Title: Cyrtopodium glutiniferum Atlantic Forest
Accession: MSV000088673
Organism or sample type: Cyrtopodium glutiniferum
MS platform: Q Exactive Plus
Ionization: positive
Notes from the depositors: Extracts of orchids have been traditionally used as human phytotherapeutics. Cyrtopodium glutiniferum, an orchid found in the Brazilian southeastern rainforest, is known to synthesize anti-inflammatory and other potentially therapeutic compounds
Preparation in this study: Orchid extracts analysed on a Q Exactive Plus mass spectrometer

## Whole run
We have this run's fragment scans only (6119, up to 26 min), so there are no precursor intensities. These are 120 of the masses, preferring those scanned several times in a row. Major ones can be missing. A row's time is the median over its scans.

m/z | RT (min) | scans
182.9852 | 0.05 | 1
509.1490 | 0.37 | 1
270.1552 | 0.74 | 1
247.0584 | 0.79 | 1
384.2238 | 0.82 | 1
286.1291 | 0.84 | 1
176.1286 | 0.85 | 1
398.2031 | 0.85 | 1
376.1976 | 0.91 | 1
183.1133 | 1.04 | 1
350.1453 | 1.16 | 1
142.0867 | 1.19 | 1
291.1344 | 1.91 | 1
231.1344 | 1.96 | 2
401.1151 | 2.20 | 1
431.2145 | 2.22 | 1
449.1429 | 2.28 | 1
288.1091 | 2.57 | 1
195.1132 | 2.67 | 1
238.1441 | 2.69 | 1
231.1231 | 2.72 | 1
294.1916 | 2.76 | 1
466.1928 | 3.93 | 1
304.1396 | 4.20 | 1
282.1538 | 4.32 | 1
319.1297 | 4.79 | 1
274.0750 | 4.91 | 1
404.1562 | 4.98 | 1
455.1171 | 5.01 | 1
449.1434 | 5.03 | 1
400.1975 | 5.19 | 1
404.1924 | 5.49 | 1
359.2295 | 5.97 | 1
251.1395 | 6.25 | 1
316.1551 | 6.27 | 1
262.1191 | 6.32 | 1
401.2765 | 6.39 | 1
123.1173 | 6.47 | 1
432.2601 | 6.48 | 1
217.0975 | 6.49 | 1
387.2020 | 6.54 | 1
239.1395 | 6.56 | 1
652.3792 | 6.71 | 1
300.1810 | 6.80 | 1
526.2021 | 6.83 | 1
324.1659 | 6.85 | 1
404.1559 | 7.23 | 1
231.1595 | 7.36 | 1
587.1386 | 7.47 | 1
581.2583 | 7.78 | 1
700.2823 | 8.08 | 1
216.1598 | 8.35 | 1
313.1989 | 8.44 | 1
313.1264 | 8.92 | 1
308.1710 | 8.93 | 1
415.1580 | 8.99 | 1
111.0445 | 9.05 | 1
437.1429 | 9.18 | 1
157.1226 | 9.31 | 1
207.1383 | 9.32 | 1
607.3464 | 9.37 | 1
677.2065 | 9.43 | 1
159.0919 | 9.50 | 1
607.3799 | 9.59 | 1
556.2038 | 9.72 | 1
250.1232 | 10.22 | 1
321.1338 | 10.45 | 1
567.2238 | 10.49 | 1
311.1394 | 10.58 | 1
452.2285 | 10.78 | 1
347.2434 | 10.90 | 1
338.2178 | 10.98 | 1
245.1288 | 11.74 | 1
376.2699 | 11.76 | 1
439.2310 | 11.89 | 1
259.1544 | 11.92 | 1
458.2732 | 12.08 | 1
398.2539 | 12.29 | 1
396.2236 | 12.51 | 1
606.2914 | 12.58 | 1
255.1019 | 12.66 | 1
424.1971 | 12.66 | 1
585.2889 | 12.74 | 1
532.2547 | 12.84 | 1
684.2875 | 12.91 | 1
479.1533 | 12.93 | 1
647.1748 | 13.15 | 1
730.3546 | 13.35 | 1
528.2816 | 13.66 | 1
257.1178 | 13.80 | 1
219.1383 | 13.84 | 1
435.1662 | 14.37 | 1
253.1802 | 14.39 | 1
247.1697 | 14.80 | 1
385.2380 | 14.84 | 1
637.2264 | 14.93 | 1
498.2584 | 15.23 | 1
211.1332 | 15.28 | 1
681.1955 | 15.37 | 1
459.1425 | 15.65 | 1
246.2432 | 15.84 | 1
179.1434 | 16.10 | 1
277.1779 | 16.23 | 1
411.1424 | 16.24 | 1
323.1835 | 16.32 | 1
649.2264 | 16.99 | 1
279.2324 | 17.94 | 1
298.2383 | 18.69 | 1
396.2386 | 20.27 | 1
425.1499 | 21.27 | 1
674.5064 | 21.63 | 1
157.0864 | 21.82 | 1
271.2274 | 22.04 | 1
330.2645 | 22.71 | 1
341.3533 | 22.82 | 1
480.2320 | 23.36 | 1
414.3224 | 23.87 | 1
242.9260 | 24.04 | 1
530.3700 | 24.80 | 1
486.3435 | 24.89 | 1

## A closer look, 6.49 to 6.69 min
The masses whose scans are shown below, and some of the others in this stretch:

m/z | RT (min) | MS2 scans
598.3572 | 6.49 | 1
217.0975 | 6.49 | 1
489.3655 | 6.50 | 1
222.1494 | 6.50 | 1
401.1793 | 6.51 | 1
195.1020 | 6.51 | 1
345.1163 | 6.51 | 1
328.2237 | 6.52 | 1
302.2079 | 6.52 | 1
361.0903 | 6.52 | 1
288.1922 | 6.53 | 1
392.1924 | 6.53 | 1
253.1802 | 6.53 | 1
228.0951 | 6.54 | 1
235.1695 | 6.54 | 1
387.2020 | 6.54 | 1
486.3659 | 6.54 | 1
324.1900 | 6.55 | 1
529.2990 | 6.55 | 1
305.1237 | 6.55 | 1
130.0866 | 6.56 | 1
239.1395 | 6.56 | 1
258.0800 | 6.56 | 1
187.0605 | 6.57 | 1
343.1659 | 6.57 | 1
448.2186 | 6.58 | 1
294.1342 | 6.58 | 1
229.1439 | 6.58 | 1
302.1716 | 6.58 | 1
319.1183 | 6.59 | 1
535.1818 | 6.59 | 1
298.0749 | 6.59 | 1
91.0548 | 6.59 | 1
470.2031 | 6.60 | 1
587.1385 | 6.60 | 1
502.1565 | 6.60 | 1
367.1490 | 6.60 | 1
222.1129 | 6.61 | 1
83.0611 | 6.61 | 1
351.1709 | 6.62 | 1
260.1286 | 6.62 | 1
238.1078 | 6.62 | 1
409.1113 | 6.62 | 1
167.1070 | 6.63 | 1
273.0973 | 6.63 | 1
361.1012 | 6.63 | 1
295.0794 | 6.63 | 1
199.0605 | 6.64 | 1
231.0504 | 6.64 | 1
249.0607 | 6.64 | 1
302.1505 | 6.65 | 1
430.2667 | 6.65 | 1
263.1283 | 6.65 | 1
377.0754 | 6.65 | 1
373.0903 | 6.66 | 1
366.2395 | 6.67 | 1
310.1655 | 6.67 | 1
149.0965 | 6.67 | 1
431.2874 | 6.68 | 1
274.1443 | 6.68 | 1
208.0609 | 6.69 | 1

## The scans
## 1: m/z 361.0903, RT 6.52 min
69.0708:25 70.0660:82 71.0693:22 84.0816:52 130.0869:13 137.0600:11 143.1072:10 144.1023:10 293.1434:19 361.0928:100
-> Low-mass fragments fit 144.1023 C7H14NO2+, 143.1072 C8H15O2+, 130.0869 C6H12NO2+, 84.0816 C5H10N+, 70.0660 C4H8N+.

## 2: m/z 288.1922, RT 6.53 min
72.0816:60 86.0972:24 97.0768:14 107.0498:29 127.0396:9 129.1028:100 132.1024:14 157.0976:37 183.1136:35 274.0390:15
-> Ion C13H26N3O4+, likely [M+H]+ of C13H25N3O4; structure open. Class: Carboxylic acids and derivatives.
Possible structures for C13H25N3O4 [M+H]+ (probability): 0.31 Gly-Val-Leu, CC(C)CC(NC(=O)C(NC(=O)CN)C(C)C)C(=O)O | 0.07 Gly-Val-Ile, CCC(C)C(NC(=O)C(NC(=O)CN)C(C)C)C(=O)O | 0.62 not listed
Peak assignments: 183.1136 = C9H15N2O2+ loss of C4H11NO2 | 157.0976 = C7H13N2O2+ loss of C6H13NO2 | 132.1024 = C6H14NO2+ loss of C7H12N2O2 | 129.1028 = C6H13N2O+ loss of C7H13NO3 | 127.0396 = C6H7O3+ loss of C7H19N3O | 107.0498 = C7H7O+ | 97.0768 = C5H9N2+ loss of C8H17NO4 | 86.0972 = C5H12N+ | 72.0816 = C4H10N+

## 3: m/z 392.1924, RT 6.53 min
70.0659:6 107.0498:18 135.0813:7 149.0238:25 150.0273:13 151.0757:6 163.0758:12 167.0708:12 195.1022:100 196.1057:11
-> Ion C17H30NO9+, likely [M+NH4]+ of C17H26O9; structure open.
Peak assignments: 195.1022 = C11H15O3+ loss of C6H15NO6 | 167.0708 = C9H11O3+ | 163.0758 = C10H11O2+ | 151.0757 = C9H11O2+ | 149.0238 = C8H5O3+ | 135.0813 = C9H11O+ | 107.0498 = C7H7O+

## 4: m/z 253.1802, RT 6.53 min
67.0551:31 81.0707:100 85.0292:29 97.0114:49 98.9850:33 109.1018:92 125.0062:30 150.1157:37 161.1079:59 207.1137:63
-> Ion C15H25O3+, likely [M+H]+ of C15H24O3; structure open.
Peak assignments: 109.1018 = C8H13+ loss of C7H12O3 | 85.0292 = C4H5O2+ loss of C11H20O | 81.0707 = C6H9+ loss of C9H16O3 | 67.0551 = C5H7+ loss of C10H18O3

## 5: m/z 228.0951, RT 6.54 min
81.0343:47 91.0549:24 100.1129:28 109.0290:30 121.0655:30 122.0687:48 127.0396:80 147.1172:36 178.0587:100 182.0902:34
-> Losses from the precursor: CH2O2 to 182.0902.

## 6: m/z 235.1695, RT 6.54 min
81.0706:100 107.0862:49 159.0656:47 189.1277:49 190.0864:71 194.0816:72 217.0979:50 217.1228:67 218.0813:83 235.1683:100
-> Losses from the precursor: C2H6O to 189.1277. Low-mass fragments fit 107.0862 C8H11+, 81.0706 C6H9+.

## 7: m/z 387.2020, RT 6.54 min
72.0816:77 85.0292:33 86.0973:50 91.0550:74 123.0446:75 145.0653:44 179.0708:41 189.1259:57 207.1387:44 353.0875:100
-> Losses from the precursor: C6H12O6 to 207.1387. Low-mass fragments fit 145.0653 C10H9O+, 123.0446 C7H7O2+, 91.0550 C7H7+, 86.0973 C5H12N+, 85.0292 C4H5O2+, 72.0816 C4H10N+.

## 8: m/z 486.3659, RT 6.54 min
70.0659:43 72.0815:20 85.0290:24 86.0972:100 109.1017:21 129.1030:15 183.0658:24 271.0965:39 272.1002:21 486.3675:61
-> Low-mass fragments fit 129.1030 C6H13N2O+, 109.1017 C8H13+, 86.0972 C5H12N+, 85.0290 C4H5O2+, 72.0815 C4H10N+, 70.0659 C4H8N+.

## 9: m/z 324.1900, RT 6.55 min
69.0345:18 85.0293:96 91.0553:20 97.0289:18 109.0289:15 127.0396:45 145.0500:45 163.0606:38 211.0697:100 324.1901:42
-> Low-mass fragments fit 127.0396 C6H7O3+, 109.0289 C6H5O2+, 97.0289 C5H5O2+, 85.0293 C4H5O2+.

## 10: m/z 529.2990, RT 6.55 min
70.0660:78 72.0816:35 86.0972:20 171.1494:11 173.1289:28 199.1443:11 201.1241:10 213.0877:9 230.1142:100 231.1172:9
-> Ion C23H41N6O8+, likely [M+H]+ of C23H40N6O8; structure open.
Peak assignments: 230.1142 = C9H16N3O4+ | 213.0877 = C9H13N2O4+ | 201.1241 = C9H17N2O3+ | 199.1443 = C10H19N2O2+ | 173.1289 = C8H17N2O2+ | 171.1494 = C9H19N2O+ | 86.0972 = C5H12N+ | 72.0816 = C4H10N+ | 70.0660 = C4H8N+

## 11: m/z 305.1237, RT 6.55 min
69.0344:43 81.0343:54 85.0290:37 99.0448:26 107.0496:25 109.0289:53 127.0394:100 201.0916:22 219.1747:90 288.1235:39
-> Ion formula C13H21O8+; adduct and structure open.
Peak assignments: 127.0394 = C6H7O3+ loss of C7H14O5 | 109.0289 = C6H5O2+ loss of C7H16O6 | 107.0496 = C7H7O+ loss of C6H14O7 | 99.0448 = C5H7O2+ | 85.0290 = C4H5O2+ | 81.0343 = C5H5O+ | 69.0344 = C4H5O+

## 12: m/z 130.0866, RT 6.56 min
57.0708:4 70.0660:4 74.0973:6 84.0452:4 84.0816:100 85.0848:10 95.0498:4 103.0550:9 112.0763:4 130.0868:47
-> Ion formula C6H12NO2+; adduct and structure open.
Peak assignments: 130.0868 = precursor | 84.0816 = C5H10N+ loss of CH2O2 | 74.0973 = C4H12N+ loss of C2O2 | 57.0708 = C4H9+ loss of C2H3NO2

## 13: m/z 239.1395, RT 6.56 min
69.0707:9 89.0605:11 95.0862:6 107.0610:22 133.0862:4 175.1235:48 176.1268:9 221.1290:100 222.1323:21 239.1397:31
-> Ion C12H19N2O3+, likely [M+H]+ of C12H18N2O3; structure open. Class: Carboxylic acids and derivatives.
Peak assignments: 239.1397 = precursor | 221.1290 = C12H17N2O2+ loss of H2O | 175.1235 = C11H15N2+ loss of CH2O2 + H2O | 107.0610 = C6H7N2+ loss of C6H12O3 | 95.0862 = C7H11+ loss of C5H8N2O3 | 69.0707 = C5H9+ loss of C7H10N2O3

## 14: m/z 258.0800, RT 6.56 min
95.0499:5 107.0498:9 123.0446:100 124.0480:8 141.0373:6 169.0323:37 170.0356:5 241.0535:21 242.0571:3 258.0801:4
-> Ion formula C11H16NO4S+; adduct and structure open. Class: Carboxylic acids and derivatives.
Peak assignments: 258.0801 = precursor | 241.0535 = C11H13O4S+ loss of NH3 | 169.0323 = C8H9O2S+ loss of C3H7NO2 | 141.0373 = C7H9OS+ loss of C4H7NO3 | 123.0446 = C7H7O2+ loss of C4H9NO2S | 107.0498 = C7H7O+ loss of C4H9NO3S | 95.0499 = C6H7O+ loss of C5H9NO3S

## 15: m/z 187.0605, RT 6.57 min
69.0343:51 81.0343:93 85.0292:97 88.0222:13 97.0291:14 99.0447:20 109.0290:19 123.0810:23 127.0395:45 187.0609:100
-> Ion formula C8H11O5+; adduct and structure open.
Peak assignments: 187.0609 = precursor | 127.0395 = C6H7O3+ loss of C2H4O2 | 109.0290 = C6H5O2+ loss of C2H6O3 | 99.0447 = C5H7O2+ loss of C3H4O3 | 97.0291 = C5H5O2+ loss of C3H6O3 | 85.0292 = C4H5O2+ loss of C4H6O3 | 81.0343 = C5H5O+ loss of C3H6O4 | 69.0343 = C4H5O+ loss of C4H6O4

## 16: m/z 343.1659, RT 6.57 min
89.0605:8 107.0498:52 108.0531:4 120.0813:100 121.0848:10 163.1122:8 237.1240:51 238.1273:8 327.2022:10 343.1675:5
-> Ion C19H23N2O4+, likely [M+H]+ of C19H22N2O4; structure open.
Peak assignments: 343.1675 = precursor | 237.1240 = C12H17N2O3+ loss of C7H6O | 163.1122 = C11H15O+ loss of C8H8N2O3 | 120.0813 = C8H10N+ | 107.0498 = C7H7O+

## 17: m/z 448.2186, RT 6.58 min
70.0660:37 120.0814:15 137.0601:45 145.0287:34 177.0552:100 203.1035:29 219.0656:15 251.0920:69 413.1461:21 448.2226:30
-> Low-mass fragments fit 120.0814 C8H10N+, 70.0660 C4H8N+.

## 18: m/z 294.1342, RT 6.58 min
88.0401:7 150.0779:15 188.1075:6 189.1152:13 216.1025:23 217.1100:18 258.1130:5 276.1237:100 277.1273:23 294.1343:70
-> Ion C15H20NO5+, likely [M+H]+ of C15H19NO5; structure open.
Peak assignments: 294.1343 = precursor | 276.1237 = C15H18NO4+ loss of H2O | 258.1130 = C15H16NO3+ loss of 2 H2O | 217.1100 = C13H15NO2+• | 216.1025 = C13H14NO2+ loss of C2H6O3 | 189.1152 = C12H15NO+• | 188.1075 = C12H14NO+ loss of C3H6O4 | 150.0779 = C5H12NO4+ loss of C10H8O | 88.0401 = C3H6NO2+

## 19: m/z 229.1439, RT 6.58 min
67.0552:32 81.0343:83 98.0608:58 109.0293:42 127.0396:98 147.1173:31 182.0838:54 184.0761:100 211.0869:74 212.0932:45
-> Low-mass fragments fit 127.0396 C6H7O3+, 81.0343 C5H5O+.

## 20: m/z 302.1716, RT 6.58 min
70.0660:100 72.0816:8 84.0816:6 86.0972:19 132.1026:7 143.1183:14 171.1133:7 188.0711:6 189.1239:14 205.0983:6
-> Ion C13H24N3O5+, likely [M+H]+ of C13H23N3O5; structure open.
Peak assignments: 205.0983 = C11H13N2O2+ | 189.1239 = C8H17N2O3+ loss of C5H7NO2 | 188.0711 = C11H10NO2+ | 171.1133 = C8H15N2O2+ loss of C5H9NO3 | 143.1183 = C7H15N2O+ loss of C6H9NO4 | 132.1026 = C6H14NO2+ loss of C7H10N2O3 | 86.0972 = C5H12N+ | 84.0816 = C5H10N+ | 72.0816 = C4H10N+ | 70.0660 = C4H8N+

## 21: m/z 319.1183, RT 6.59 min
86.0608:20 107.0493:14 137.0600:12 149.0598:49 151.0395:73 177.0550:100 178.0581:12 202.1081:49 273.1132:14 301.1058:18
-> Ion C17H19O6+, likely [M+H]+ of C17H18O6; structure open.
Possible structures for C17H18O6 [M+H]+ (probability): 0.06 COc1cc(C(=O)C(CO)c2ccc(O)c(OC)c2)ccc1O | 0.06 Erone, COc1cc(C(=O)C(CO)Oc2ccccc2OC)ccc1O | 0.04 COc1ccc(C(=O)C(O)Cc2ccc(O)c(OC)c2)c(O)c1 | 0.84 not listed
Peak assignments: 273.1132 = C16H17O4+ loss of CH2O2 | 177.0550 = C10H9O3+ loss of C7H10O3 | 151.0395 = C8H7O3+ loss of C9H12O3 | 149.0598 = C9H9O2+ loss of C8H10O4 | 137.0600 = C8H9O2+ loss of C9H10O4 | 107.0493 = C7H7O+

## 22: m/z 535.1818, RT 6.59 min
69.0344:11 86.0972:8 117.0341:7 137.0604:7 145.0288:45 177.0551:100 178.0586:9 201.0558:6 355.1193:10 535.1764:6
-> Ion formula C26H31O12+; adduct and structure open.
Peak assignments: 355.1193 = C20H19O6+ loss of C6H12O6 | 201.0558 = C12H9O3+ | 177.0551 = C10H9O3+ | 145.0288 = C9H5O2+ | 137.0604 = C8H9O2+ | 117.0341 = C8H5O+ | 69.0344 = C4H5O+

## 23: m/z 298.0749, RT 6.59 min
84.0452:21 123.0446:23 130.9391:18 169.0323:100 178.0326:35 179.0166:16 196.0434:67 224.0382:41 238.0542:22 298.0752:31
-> Ion formula C13H16NO5S+; adduct and structure open.
Peak assignments: 298.0752 = precursor | 238.0542 = C11H12NO3S+ loss of C2H4O2 | 224.0382 = C10H10NO3S+ loss of C3H6O2 | 196.0434 = C9H10NO2S+ loss of C4H6O3 | 179.0166 = C9H7O2S+ loss of C4H9NO3 | 178.0326 = C9H8NOS+ loss of C4H8O4 | 169.0323 = C8H9O2S+ loss of C5H7NO3 | 123.0446 = C7H7O2+ loss of C6H9NO3S | 84.0452 = C4H6NO+

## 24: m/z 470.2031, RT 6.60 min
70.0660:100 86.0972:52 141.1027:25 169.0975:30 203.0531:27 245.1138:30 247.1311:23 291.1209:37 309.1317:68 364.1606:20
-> Best ion formula, uncertain: C22H32NO10+. This ion alone may not settle the call.

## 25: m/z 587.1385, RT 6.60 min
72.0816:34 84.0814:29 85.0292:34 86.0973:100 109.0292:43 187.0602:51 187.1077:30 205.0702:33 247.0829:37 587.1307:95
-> Low-mass fragments fit 109.0292 C6H5O2+, 86.0973 C5H12N+, 85.0292 C4H5O2+, 84.0814 C5H10N+, 72.0816 C4H10N+.

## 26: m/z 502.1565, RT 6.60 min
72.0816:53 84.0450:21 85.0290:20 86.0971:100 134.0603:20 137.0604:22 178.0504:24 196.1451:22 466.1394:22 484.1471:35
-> Ion C21H28NO13+, likely [M+H]+ of C21H27NO13; structure open.
Peak assignments: 484.1471 = C21H26NO12+ loss of H2O | 178.0504 = C9H8NO3+ | 137.0604 = C8H9O2+ | 134.0603 = C8H8NO+ | 86.0971 = C5H12N+ | 85.0290 = C4H5O2+ | 84.0450 = C4H6NO+ | 72.0816 = C4H10N+

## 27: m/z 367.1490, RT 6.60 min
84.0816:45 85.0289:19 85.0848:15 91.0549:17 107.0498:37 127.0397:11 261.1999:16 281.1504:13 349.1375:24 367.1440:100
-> Losses from the precursor: C3H2O3 to 281.1504. Low-mass fragments fit 127.0397 C6H7O3+, 107.0498 C7H7O+, 91.0549 C7H7+, 85.0289 C4H5O2+, 84.0816 C5H10N+.

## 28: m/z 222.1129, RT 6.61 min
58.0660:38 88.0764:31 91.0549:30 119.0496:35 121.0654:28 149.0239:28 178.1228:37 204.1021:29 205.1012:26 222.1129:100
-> Ion formula C12H16NO3+; adduct and structure open.
Peak assignments: 222.1129 = precursor | 204.1021 = C12H14NO2+ loss of H2O | 178.1228 = C11H16NO+ loss of CO2 | 149.0239 = C8H5O3+ loss of C4H11N | 121.0654 = C8H9O+ loss of C4H7NO2 | 119.0496 = C8H7O+ loss of C4H9NO2 | 91.0549 = C7H7+ loss of C5H9NO3 | 88.0764 = C4H10NO+ loss of C8H6O2 | 58.0660 = C3H8N+ loss of C9H8O3

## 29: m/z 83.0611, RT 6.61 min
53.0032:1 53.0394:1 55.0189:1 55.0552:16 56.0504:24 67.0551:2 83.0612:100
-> Best ion formula, uncertain: C4H7N2+.
Possible structures for C4H6N2 [M+H]+ (probability): 0.09 Fomepizole, Cc1cn[nH]c1 | 0.07 4-methylimidazole, Cc1cnc[nH]1 | 0.05 1-Methylimidazole, Cn1ccnc1 | 0.04 2-Methylimidazole, Cc1ncc[nH]1 | 0.75 not listed
Peak assignments: 83.0612 = precursor | 56.0504 = C3H6N+ loss of HCN

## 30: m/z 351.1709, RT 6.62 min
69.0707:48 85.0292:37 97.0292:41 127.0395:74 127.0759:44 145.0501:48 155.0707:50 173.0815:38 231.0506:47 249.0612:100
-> Low-mass fragments fit 155.0707 C8H11O3+, 145.0501 C6H9O4+, 127.0759 C7H11O2+, 127.0395 C6H7O3+, 97.0292 C5H5O2+, 85.0292 C4H5O2+, 69.0707 C5H9+.

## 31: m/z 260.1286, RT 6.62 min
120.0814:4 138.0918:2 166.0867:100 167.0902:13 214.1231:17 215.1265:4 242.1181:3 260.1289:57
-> Ion C15H18NO3+, likely [M+H]+ of C15H17NO3; structure open.
Peak assignments: 260.1289 = precursor | 214.1231 = C14H16NO+ loss of CH2O2 | 166.0867 = C9H12NO2+ loss of C6H6O

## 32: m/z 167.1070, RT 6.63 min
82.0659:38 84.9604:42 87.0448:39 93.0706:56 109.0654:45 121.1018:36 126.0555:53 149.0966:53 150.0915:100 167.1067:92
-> Ion formula C10H15O2+; adduct and structure open.
Peak assignments: 167.1067 = precursor | 149.0966 = C10H13O+ loss of H2O | 121.1018 = C9H13+ loss of CH2O2 | 109.0654 = C7H9O+ loss of C3H6O | 93.0706 = C7H9+ loss of C3H6O2 | 87.0448 = C4H7O2+ loss of C6H8

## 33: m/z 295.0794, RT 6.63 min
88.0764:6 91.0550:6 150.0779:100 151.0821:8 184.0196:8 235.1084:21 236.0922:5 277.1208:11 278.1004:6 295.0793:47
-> Ion formula C12H16NaO7+; adduct and structure open. This ion alone may not settle the call. Some main peaks are unassigned, so the spectrum may be mixed.

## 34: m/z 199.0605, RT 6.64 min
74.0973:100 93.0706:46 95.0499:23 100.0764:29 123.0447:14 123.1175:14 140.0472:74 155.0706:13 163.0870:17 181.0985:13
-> Ion C9H11O5+, likely [M+H]+ of C9H10O5; structure open.

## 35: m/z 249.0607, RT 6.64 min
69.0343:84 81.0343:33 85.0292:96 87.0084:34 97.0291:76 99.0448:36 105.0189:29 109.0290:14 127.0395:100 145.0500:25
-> Ion formula C9H13O8+; adduct and structure open.
Peak assignments: 145.0500 = C6H9O4+ loss of C3H4O4 | 127.0395 = C6H7O3+ loss of C3H6O5 | 109.0290 = C6H5O2+ loss of C3H8O6 | 105.0189 = C3H5O4+ loss of C6H8O4 | 99.0448 = C5H7O2+ loss of C4H6O6 | 97.0291 = C5H5O2+ loss of C4H8O6 | 87.0084 = C3H3O3+ loss of C6H10O5 | 85.0292 = C4H5O2+ loss of C5H8O6 | 81.0343 = C5H5O+ loss of C4H8O7 | 69.0343 = C4H5O+ loss of C5H8O7

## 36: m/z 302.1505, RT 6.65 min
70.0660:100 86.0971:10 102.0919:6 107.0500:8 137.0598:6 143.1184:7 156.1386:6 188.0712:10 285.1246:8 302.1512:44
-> [M+H]+ of C16H19N3O3; a weak lead is prolyltryptophan, O=C(O)C(Cc1c[nH]c2ccccc12)NC(=O)C1CCCN1 or something close to it.
Possible structures for C16H19N3O3 [M+H]+ (probability): 0.29 prolyltryptophan, O=C(O)C(Cc1c[nH]c2ccccc12)NC(=O)C1CCCN1 | 0.71 not listed
Peak assignments: 302.1512 = precursor | 285.1246 = C16H17N2O3+ loss of NH3 | 188.0712 = C11H10NO2+ loss of C5H10N2O | 143.1184 = C7H15N2O+ loss of C9H5NO2 | 137.0598 = C8H9O2+ loss of C8H11N3O | 107.0500 = C7H7O+ loss of C9H13N3O2 | 102.0919 = C5H12NO+ | 86.0971 = C5H12N+ | 70.0660 = C4H8N+

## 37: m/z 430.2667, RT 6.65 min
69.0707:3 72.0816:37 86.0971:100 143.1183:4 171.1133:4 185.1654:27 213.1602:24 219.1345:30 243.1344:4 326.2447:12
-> Best ion formula, uncertain: C19H36N5O6+. The call may need more than this one scan.
Peak assignments: 326.2447 = C17H32N3O3+ loss of C2H4N2O3 | 219.1345 = C9H19N2O4+ | 213.1602 = C11H21N2O2+ | 185.1654 = C10H21N2O+ | 86.0971 = C5H12N+ | 72.0816 = C4H10N+

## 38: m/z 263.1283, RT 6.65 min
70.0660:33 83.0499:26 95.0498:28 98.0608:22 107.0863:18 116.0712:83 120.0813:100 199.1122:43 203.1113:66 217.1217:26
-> Losses from the precursor: CH2O2 + H2O to 199.1122. Low-mass fragments fit 120.0813 C8H10N+, 116.0712 C5H10NO2+, 107.0863 C8H11+, 98.0608 C5H8NO+, 95.0498 C6H7O+, 83.0499 C5H7O+, 70.0660 C4H8N+.

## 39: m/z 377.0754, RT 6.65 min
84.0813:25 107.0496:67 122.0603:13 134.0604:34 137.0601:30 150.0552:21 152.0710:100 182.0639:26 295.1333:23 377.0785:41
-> Best ion formula, uncertain: C15H18KN2O7+. This ion alone may not settle the call.
Peak assignments: 377.0785 = precursor | 152.0710 = C8H10NO2+ | 150.0552 = C8H8NO2+ | 137.0601 = C8H9O2+ | 134.0604 = C8H8NO+ | 122.0603 = C7H8NO+ | 107.0496 = C7H7O+ | 84.0813 = C5H10N+

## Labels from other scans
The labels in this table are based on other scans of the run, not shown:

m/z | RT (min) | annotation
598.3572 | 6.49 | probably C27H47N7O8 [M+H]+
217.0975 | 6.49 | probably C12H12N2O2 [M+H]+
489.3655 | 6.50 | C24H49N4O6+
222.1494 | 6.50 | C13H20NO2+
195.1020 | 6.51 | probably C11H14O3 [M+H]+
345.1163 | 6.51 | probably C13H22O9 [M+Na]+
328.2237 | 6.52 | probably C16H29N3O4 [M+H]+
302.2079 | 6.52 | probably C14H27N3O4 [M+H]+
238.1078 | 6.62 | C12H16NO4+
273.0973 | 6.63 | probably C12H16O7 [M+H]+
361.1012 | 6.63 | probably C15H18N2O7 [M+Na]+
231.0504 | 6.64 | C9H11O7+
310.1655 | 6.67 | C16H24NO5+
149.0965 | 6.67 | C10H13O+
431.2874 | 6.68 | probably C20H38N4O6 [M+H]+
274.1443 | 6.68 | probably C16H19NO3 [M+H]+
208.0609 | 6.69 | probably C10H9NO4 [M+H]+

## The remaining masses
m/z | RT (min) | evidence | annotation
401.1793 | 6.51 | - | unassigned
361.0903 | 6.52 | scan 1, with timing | probably [M+K]+ of the molecule that gives 345.1163 (C13H22O9)
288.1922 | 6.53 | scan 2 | probably C13H25N3O4 [M+H]+
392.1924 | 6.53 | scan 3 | probably C17H26O9 [M+NH4]+
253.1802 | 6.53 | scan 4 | probably C15H24O3 [M+H]+
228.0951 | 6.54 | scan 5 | unassigned
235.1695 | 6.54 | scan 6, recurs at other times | unassigned (perhaps background, or a peak's tail)
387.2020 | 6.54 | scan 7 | unassigned
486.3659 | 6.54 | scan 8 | unassigned
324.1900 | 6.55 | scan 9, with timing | probably [M+Na]+ of the molecule that gives 302.2079 (C14H27N3O4)
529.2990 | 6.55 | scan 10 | probably C23H40N6O8 [M+H]+
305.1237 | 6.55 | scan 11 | C13H21O8+
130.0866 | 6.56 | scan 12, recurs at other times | C6H12NO2+ (perhaps background, or a peak's tail)
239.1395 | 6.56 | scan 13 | probably C12H18N2O3 [M+H]+
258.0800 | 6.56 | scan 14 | C11H16NO4S+
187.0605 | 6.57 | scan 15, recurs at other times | C8H11O5+ (perhaps background, or a peak's tail)
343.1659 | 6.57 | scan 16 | probably C19H22N2O4 [M+H]+
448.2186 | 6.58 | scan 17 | unassigned
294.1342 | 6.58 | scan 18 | probably C15H19NO5 [M+H]+
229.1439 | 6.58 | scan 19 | unassigned
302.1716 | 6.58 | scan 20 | probably C13H23N3O5 [M+H]+
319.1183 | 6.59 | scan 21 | probably C17H18O6 [M+H]+
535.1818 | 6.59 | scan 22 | C26H31O12+
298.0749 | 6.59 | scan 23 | C13H16NO5S+
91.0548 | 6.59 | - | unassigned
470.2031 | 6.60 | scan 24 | tentatively C22H32NO10+
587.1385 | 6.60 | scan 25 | unassigned
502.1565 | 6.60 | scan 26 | probably C21H27NO13 [M+H]+
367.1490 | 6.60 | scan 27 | unassigned
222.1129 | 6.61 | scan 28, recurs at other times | C12H16NO3+ (perhaps background, or a peak's tail)
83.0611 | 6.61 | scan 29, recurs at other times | tentatively C4H7N2+ (perhaps background, or a peak's tail)
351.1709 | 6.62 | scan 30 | unassigned
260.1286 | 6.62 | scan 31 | probably C15H17NO3 [M+H]+
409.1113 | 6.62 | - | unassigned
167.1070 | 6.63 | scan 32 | C10H15O2+
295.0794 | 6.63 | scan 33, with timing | probably [M+Na]+ of the molecule that gives 273.0973 (C12H16O7)
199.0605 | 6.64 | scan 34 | probably C9H10O5 [M+H]+
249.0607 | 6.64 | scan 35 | C9H13O8+
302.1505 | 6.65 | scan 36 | tentatively prolyltryptophan or an isomer, C16H19N3O3 [M+H]+
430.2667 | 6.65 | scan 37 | tentatively C19H36N5O6+
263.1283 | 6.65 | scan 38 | unassigned
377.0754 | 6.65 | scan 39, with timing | probably [M+K]+ of the molecule that gives 361.1012 (C15H18N2O7)
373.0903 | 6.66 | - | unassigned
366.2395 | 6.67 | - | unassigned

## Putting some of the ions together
- At 6.51 min, 2 masses probably come from one molecule, C13H22O9: 345.1163 [M+Na]+ and 361.0903 [M+K]+.
- At 6.52 min, 2 masses probably come from one molecule, C14H27N3O4: 302.2079 [M+H]+ and 324.1900 [M+Na]+.
- At 6.63 min, 2 masses probably come from one molecule, C12H16O7: 273.0973 [M+H]+ and 295.0794 [M+Na]+.
- At 6.63 min, 2 masses probably come from one molecule, C15H18N2O7: 361.1012 [M+Na]+ and 377.0754 [M+K]+.